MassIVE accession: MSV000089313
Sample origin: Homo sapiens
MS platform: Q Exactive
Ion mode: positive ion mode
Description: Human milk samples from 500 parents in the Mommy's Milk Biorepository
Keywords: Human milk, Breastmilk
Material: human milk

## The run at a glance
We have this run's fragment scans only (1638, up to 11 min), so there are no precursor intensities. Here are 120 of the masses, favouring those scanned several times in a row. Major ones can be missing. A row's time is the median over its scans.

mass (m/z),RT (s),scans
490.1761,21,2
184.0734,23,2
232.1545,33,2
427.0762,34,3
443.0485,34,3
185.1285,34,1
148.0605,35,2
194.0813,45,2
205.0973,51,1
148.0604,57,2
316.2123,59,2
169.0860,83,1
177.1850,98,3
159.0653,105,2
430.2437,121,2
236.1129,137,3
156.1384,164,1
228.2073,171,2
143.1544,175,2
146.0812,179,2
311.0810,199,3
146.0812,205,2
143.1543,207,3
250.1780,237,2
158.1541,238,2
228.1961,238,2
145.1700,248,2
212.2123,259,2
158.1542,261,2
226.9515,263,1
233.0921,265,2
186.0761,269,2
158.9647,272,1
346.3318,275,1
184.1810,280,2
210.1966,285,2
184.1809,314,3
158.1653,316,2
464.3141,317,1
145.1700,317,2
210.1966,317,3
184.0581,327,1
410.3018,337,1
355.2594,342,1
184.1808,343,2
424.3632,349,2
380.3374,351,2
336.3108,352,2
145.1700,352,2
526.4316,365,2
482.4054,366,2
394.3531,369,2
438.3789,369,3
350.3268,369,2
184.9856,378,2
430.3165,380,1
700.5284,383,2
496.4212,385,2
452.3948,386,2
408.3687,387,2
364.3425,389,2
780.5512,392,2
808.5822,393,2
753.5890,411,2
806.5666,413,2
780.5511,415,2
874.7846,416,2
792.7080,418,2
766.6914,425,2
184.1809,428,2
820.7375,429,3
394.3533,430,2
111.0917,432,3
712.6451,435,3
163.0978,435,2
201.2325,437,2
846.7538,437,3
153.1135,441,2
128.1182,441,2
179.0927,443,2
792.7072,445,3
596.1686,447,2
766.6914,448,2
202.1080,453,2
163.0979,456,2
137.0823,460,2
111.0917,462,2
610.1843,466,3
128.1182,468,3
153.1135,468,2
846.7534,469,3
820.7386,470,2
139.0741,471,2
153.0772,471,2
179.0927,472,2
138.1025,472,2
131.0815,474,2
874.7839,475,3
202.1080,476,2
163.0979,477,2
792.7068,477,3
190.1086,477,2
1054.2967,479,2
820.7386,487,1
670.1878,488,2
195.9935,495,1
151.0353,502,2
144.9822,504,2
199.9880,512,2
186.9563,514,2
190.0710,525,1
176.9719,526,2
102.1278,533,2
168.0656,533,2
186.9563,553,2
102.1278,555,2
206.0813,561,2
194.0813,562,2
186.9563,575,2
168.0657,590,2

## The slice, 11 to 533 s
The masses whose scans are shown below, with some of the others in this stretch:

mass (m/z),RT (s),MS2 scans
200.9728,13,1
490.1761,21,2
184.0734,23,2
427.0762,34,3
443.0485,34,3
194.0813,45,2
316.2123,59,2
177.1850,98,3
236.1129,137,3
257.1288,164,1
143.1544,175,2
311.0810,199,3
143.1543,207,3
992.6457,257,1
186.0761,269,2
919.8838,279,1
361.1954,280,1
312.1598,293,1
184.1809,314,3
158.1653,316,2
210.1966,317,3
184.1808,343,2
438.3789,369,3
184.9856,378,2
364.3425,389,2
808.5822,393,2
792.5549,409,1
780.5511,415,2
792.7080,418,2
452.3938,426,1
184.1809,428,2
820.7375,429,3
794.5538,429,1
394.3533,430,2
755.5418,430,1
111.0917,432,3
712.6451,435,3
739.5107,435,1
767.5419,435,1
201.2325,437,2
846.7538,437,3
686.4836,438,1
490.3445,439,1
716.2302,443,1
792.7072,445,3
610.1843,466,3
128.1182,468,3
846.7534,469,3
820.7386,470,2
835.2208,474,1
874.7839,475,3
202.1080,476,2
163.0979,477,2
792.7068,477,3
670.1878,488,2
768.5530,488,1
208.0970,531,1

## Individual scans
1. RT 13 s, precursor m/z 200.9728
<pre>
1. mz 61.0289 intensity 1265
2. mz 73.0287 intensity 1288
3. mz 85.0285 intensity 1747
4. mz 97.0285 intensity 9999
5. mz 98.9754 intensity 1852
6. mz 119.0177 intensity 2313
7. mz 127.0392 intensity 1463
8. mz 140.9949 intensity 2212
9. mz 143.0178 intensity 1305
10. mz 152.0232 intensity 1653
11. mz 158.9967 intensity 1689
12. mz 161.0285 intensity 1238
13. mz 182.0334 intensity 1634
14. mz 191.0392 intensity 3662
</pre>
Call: Unknown.

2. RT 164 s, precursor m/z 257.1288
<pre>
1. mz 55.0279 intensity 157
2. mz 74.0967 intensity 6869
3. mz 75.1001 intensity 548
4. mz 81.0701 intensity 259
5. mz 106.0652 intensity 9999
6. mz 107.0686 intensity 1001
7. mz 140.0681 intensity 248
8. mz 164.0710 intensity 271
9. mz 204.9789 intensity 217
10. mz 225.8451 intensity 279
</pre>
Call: Level 4: C15H17N2O2+.
Fragment ions:
  106.0652: C7H8N+

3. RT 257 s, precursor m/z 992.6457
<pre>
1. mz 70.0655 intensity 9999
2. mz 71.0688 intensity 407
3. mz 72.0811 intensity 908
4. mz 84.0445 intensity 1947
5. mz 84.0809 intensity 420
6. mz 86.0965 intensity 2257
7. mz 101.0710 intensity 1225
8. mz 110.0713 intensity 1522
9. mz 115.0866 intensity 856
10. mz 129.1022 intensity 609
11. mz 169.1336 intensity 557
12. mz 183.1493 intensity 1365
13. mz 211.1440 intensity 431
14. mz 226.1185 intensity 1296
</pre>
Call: Low-mass fragments fit 169.1336 C9H17N2O+, 129.1022 C6H13N2O+, 115.0866 C5H11N2O+, 110.0713 C5H8N3+, 101.0710 C4H9N2O+, 86.0965 C5H12N+, 84.0445 C4H6NO+, 72.0811 C4H10N+, 70.0655 C4H8N+. Commonly read as 110.0713 (histidine immonium), 86.0965 (leucine or isoleucine immonium), 84.0445 (glutamate or glutamine fragment), though other structures fit.

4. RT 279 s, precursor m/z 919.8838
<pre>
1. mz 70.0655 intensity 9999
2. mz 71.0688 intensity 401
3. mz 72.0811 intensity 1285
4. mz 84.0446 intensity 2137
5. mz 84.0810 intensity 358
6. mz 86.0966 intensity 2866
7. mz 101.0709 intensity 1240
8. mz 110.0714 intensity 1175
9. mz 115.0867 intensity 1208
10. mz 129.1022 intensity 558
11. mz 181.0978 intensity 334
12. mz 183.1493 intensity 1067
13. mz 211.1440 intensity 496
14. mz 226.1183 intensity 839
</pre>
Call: Low-mass fragments fit 129.1022 C6H13N2O+, 115.0867 C5H11N2O+, 110.0714 C5H8N3+, 101.0709 C4H9N2O+, 86.0966 C5H12N+, 84.0446 C4H6NO+, 72.0811 C4H10N+, 70.0655 C4H8N+. Commonly read as 86.0966 (leucine or isoleucine immonium), 84.0446 (glutamate or glutamine fragment), 70.0655 (proline immonium), though other structures fit.

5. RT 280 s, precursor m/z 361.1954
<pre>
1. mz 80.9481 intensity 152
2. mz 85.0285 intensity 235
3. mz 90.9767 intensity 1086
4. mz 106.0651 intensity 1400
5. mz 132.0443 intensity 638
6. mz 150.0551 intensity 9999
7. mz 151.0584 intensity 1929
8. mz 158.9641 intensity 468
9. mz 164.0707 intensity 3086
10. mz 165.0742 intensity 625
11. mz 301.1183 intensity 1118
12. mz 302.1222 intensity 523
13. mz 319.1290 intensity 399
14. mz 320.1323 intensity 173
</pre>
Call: C19H26N3O4+; most likely C19H22N2O4 as [M+NH4]+. No structure assigned. What was isolated is the M+1 isotope of that ion. (p = 0.89)

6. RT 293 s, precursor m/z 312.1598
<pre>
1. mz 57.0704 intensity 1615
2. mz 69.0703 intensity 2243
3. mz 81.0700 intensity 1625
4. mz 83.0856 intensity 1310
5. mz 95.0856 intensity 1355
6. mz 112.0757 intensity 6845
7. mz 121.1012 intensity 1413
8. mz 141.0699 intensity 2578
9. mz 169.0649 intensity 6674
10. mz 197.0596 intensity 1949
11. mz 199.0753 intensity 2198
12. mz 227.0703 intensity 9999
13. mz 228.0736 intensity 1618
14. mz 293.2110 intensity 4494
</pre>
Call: C19H22NO3+; most likely C19H21NO3 as [M+H]+. No structure assigned. (p = 0.94). Likely class: Benzodioxoles.
Candidates for C19H21NO3 [M+H]+, with the chance of each:
  Piperettine, O=C(C=CC=CC=Cc1ccc2c(c1)OCO2)N1CCCCC1 0.53
  something else 0.47
Fragment ions:
  57.0704: C4H9+
  69.0703: C5H9+
  81.0700: C6H9+
  83.0856: C6H11+
  95.0856: C7H11+
  112.0757: C6H10NO+
  121.1012: C9H13+
  141.0699: C11H9+
  169.0649: C12H9O+
  197.0596: C13H9O2+
  199.0753: C13H11O2+
  227.0703: C14H11O3+ (loss of C5H11N)

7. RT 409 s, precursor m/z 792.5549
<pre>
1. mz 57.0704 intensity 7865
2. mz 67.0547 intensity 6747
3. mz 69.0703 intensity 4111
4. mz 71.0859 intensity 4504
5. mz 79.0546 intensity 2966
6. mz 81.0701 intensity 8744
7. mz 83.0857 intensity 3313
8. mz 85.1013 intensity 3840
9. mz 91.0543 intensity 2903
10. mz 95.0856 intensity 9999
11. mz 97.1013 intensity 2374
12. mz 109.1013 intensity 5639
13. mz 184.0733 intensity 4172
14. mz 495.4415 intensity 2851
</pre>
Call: Composition C45H79NO8P+; not identified further. (p = 0.99).
Fragment ions:
  57.0704: C4H9+
  67.0547: C5H7+
  69.0703: C5H9+
  71.0859: C5H11+
  79.0546: C6H7+
  81.0701: C6H9+
  83.0857: C6H11+
  85.1013: C6H13+
  91.0543: C7H7+
  95.0856: C7H11+
  97.1013: C7H13+
  109.1013: C8H13+
  184.0733: C5H15NO4P+
  495.4415: C31H59O4+

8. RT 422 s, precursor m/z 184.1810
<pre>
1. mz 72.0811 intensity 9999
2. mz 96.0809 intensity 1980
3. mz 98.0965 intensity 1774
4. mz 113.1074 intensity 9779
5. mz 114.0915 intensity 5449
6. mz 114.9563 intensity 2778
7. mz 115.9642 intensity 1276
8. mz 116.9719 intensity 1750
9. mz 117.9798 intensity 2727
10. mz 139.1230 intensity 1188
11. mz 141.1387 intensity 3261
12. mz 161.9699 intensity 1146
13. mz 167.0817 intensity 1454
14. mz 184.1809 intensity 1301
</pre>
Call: Best ion formula, uncertain: C10H22N3+. (p = 0.56).
Fragment ions:
  72.0811: C4H10N+
  96.0809: C6H10N+ (loss of C4H12N2)
  98.0965: C6H12N+ (loss of C4H10N2)
  113.1074: C6H13N2+ (loss of C4H9N)
  139.1230: C8H15N2+ (loss of C2H7N)
  141.1387: C8H17N2+ (loss of C2H5N)
  184.1809: C10H22N3+ precursor

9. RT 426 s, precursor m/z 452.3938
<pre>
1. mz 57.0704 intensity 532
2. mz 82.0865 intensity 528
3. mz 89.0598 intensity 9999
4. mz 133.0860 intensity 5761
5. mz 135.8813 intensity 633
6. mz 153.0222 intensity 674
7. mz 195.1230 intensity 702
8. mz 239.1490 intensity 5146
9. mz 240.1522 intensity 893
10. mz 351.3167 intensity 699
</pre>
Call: [M+NH4]+ of C24H50O6; probably CCCCCCCCCCCCCCOCCOCCOCCOCCOCCO or a near isomer. (p = 0.73).
Fragment ions:
  57.0704: C4H9+
  195.1230: C8H19O5+
  239.1490: C10H23O6+

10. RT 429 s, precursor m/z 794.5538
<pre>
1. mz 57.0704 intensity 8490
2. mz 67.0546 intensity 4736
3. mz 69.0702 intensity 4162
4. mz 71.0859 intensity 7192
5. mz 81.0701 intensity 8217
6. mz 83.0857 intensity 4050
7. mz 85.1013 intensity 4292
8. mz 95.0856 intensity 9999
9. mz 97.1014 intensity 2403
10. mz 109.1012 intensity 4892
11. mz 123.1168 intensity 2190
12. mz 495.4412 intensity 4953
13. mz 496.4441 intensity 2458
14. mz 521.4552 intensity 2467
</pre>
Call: Low-mass fragments fit 123.1168 C9H15+, 109.1012 C8H13+, 97.1014 C7H13+, 95.0856 C7H11+, 85.1013 C6H13+, 83.0857 C6H11+, 81.0701 C6H9+, 71.0859 C5H11+, 69.0702 C5H9+, 67.0546 C5H7+.

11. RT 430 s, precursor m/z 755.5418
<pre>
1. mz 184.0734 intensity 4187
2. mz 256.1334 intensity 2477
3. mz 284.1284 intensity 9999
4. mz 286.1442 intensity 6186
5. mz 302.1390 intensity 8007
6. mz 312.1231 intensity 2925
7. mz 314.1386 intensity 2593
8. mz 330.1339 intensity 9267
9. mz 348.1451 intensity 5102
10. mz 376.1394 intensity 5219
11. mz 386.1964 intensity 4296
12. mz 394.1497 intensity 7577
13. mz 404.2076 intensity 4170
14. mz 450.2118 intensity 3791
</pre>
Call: Formula candidates: C41H75N2O10+, score 0.55. Assuming C41H75N2O10+: fragment formulas: 404.2076 C22H30NO6+, 394.1497 C19H24NO8+, 386.1964 C22H28NO5+, 376.1394 C19H22NO7+, 348.1451 C18H22NO6+, 330.1339 C18H20NO5+, 314.1386 C18H20NO4+, 312.1231 C18H18NO4+, 302.1390 C17H20NO4+, 286.1442 C17H20NO3+, 284.1284 C17H18NO3+, 256.1334 C16H18NO2+.

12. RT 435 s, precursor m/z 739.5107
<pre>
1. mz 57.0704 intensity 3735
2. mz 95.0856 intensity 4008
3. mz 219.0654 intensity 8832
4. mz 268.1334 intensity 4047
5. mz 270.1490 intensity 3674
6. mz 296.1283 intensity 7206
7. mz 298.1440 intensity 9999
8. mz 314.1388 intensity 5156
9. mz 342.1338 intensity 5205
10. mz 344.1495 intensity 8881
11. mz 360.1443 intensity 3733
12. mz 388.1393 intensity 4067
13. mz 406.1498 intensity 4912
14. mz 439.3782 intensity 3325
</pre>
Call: Low-mass fragments fit 95.0856 C7H11+, 57.0704 C4H9+.

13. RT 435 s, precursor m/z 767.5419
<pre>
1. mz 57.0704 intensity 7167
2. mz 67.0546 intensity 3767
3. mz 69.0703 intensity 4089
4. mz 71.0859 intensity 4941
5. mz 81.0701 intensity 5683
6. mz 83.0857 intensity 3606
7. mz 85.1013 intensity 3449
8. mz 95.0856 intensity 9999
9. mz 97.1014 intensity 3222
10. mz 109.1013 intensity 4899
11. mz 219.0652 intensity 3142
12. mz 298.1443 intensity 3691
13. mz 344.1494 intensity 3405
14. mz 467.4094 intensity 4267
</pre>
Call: Best ion formula, uncertain: C42H75N2O10+. Another ion of the same compound would help confirm this. (p = 0.55).
Fragment ions:
  57.0704: C4H9+
  67.0546: C5H7+
  69.0703: C5H9+
  71.0859: C5H11+
  81.0701: C6H9+
  83.0857: C6H11+
  85.1013: C6H13+
  95.0856: C7H11+
  97.1014: C7H13+
  109.1013: C8H13+
  219.0652: C12H11O4+
  298.1443: C18H20NO3+
  344.1494: C19H22NO5+
  467.4094: C29H55O4+

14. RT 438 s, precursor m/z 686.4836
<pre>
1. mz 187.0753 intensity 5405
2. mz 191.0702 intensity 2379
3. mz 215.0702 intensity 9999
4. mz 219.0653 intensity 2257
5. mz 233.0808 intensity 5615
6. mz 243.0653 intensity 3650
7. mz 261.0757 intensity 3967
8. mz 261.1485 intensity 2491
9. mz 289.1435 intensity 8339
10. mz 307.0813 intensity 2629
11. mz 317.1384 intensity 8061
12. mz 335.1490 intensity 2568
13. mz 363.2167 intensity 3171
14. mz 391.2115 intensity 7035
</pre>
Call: Best ion formula, uncertain: C37H68NO10+. A better scan would help confirm this. (p = 0.71).
Fragment ions:
  187.0753: C12H11O2+
  191.0702: C11H11O3+
  215.0702: C13H11O3+
  219.0653: C12H11O4+
  233.0808: C13H13O4+
  243.0653: C14H11O4+
  261.0757: C14H13O5+
  261.1485: C16H21O3+
  289.1435: C17H21O4+
  307.0813: C15H15O7+
  317.1384: C18H21O5+
  335.1490: C18H23O6+
  363.2167: C21H31O5+

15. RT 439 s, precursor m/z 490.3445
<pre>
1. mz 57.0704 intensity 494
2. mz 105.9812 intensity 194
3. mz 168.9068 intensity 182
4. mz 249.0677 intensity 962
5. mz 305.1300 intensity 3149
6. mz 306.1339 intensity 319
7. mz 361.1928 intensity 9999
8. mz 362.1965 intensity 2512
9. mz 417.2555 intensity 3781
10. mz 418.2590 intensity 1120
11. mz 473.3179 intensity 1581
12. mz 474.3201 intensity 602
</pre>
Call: Best ion formula, uncertain: C29H49NO3P+. A better scan would help confirm this. (p = 0.77).
Candidates for C29H45O3P [M+NH4]+, with the chance of each:
  bis(2,4-ditert-butylphenyl) methyl phosphite, COP(Oc1ccc(C(C)(C)C)cc1C(C)(C)C)Oc1ccc(C(C)(C)C)cc1C(C)(C)C 0.29
  CC(C)(C)c1ccc(OP(C)(=O)Oc2ccc(C(C)(C)C)cc2C(C)(C)C)c(C(C)(C)C)c1 0.08
  something else 0.63
Fragment ions:
  57.0704: C4H9+
  249.0677: C13H14O3P+
  305.1300: C17H22O3P+
  361.1928: C21H30O3P+
  417.2555: C25H38O3P+ (loss of C4H11N)
  473.3179: C29H46O3P+ (loss of NH3)

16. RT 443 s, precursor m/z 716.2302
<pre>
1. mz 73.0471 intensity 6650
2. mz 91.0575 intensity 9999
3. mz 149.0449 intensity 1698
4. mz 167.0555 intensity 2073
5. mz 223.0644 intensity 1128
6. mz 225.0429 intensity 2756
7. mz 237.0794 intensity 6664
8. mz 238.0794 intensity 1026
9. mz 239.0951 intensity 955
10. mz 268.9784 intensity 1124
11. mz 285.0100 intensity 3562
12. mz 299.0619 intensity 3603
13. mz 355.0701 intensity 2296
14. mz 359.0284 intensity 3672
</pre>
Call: Likely siloxane background ion. (p = 0.95)

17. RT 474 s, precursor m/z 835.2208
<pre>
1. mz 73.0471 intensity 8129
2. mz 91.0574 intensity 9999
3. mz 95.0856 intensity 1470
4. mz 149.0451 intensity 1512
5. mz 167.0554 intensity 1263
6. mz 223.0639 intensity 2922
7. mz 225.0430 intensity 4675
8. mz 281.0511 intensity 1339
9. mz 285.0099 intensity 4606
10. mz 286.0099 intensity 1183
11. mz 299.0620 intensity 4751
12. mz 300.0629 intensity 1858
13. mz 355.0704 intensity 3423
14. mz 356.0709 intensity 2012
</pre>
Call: Low-mass fragments fit 95.0856 C7H11+.

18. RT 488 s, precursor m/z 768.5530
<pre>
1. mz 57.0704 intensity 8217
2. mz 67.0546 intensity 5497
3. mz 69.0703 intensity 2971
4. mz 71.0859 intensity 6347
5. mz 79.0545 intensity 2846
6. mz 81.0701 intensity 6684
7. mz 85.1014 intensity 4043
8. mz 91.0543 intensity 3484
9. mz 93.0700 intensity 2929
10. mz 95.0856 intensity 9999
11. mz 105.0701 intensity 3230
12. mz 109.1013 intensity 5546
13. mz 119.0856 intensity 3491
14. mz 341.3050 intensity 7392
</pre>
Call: Composition C43H79NO8P+; not identified further. (p = 0.97). Likely class: Glycerophospholipids.
Fragment ions:
  57.0704: C4H9+
  67.0546: C5H7+
  69.0703: C5H9+
  71.0859: C5H11+
  79.0545: C6H7+
  81.0701: C6H9+
  85.1014: C6H13+
  91.0543: C7H7+
  93.0700: C7H9+
  95.0856: C7H11+
  105.0701: C8H9+
  109.1013: C8H13+
  119.0856: C9H11+
  341.3050: C21H41O3+

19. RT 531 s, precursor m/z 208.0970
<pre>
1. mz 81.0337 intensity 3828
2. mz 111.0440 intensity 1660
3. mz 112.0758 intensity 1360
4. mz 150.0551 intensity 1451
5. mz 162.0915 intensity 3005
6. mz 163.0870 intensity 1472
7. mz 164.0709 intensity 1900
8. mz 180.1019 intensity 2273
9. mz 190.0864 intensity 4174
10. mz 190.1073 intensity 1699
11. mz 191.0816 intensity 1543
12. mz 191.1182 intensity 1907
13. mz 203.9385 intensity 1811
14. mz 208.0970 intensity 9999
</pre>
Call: Composition C11H14NO3+; not identified further. (p = 0.99).
Fragment ions:
  81.0337: C5H5O+
  111.0440: C6H7O2+ (loss of C5H7NO)
  112.0758: C6H10NO+ (loss of C5H4O2)
  150.0551: C8H8NO2+ (loss of C3H6O)
  162.0915: C10H12NO+ (loss of CH2O2)
  164.0709: C9H10NO2+ (loss of C2H4O)
  180.1019: C10H14NO2+ (loss of CO)
  190.0864: C11H12NO2+ (loss of H2O)
  208.0970: C11H14NO3+ precursor

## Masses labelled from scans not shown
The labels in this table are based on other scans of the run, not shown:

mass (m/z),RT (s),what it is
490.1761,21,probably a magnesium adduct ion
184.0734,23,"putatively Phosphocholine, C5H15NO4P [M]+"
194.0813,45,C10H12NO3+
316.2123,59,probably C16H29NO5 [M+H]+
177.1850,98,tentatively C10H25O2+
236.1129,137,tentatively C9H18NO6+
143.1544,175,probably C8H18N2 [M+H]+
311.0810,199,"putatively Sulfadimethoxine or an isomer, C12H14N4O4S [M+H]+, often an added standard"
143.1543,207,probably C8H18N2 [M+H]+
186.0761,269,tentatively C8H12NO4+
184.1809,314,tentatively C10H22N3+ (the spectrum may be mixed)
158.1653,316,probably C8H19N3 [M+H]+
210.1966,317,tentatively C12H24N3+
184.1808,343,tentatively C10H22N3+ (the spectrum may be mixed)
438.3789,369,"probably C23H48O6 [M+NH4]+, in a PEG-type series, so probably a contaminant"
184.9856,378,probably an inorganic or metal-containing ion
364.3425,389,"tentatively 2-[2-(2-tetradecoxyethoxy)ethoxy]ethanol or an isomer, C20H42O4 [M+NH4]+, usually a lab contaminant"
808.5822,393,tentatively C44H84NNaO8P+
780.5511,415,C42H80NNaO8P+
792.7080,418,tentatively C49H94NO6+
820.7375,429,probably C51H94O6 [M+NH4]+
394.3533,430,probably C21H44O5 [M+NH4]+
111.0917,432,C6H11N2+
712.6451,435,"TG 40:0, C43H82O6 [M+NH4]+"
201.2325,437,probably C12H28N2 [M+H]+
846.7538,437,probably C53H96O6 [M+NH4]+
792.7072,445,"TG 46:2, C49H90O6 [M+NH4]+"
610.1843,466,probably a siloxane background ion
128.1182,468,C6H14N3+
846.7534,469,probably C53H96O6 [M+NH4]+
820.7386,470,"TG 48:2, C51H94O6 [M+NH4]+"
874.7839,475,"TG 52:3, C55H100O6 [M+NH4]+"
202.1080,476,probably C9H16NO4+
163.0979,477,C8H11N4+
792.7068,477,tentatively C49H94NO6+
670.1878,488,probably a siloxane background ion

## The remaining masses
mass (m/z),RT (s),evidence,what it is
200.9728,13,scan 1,not assigned
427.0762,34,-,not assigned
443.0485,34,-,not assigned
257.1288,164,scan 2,C15H17N2O2+
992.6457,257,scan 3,not assigned
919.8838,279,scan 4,not assigned
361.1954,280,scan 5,perhaps an isotope peak of C19H26N3O4+
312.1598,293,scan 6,probably C19H21NO3 [M+H]+
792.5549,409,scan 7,C45H79NO8P+
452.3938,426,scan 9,"likely CCCCCCCCCCCCCCOCCOCCOCCOCCOCCO or an isomer, C24H50O6 [M+NH4]+, usually a lab contaminant"
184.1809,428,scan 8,tentatively C10H22N3+
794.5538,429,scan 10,not assigned
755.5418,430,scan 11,not assigned
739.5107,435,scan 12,not assigned
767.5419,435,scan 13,tentatively C42H75N2O10+
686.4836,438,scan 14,tentatively C37H68NO10+
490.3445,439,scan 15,tentatively C29H49NO3P+
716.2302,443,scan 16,probably a siloxane background ion
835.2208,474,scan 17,not assigned
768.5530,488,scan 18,C43H79NO8P+
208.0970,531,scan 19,C11H14NO3+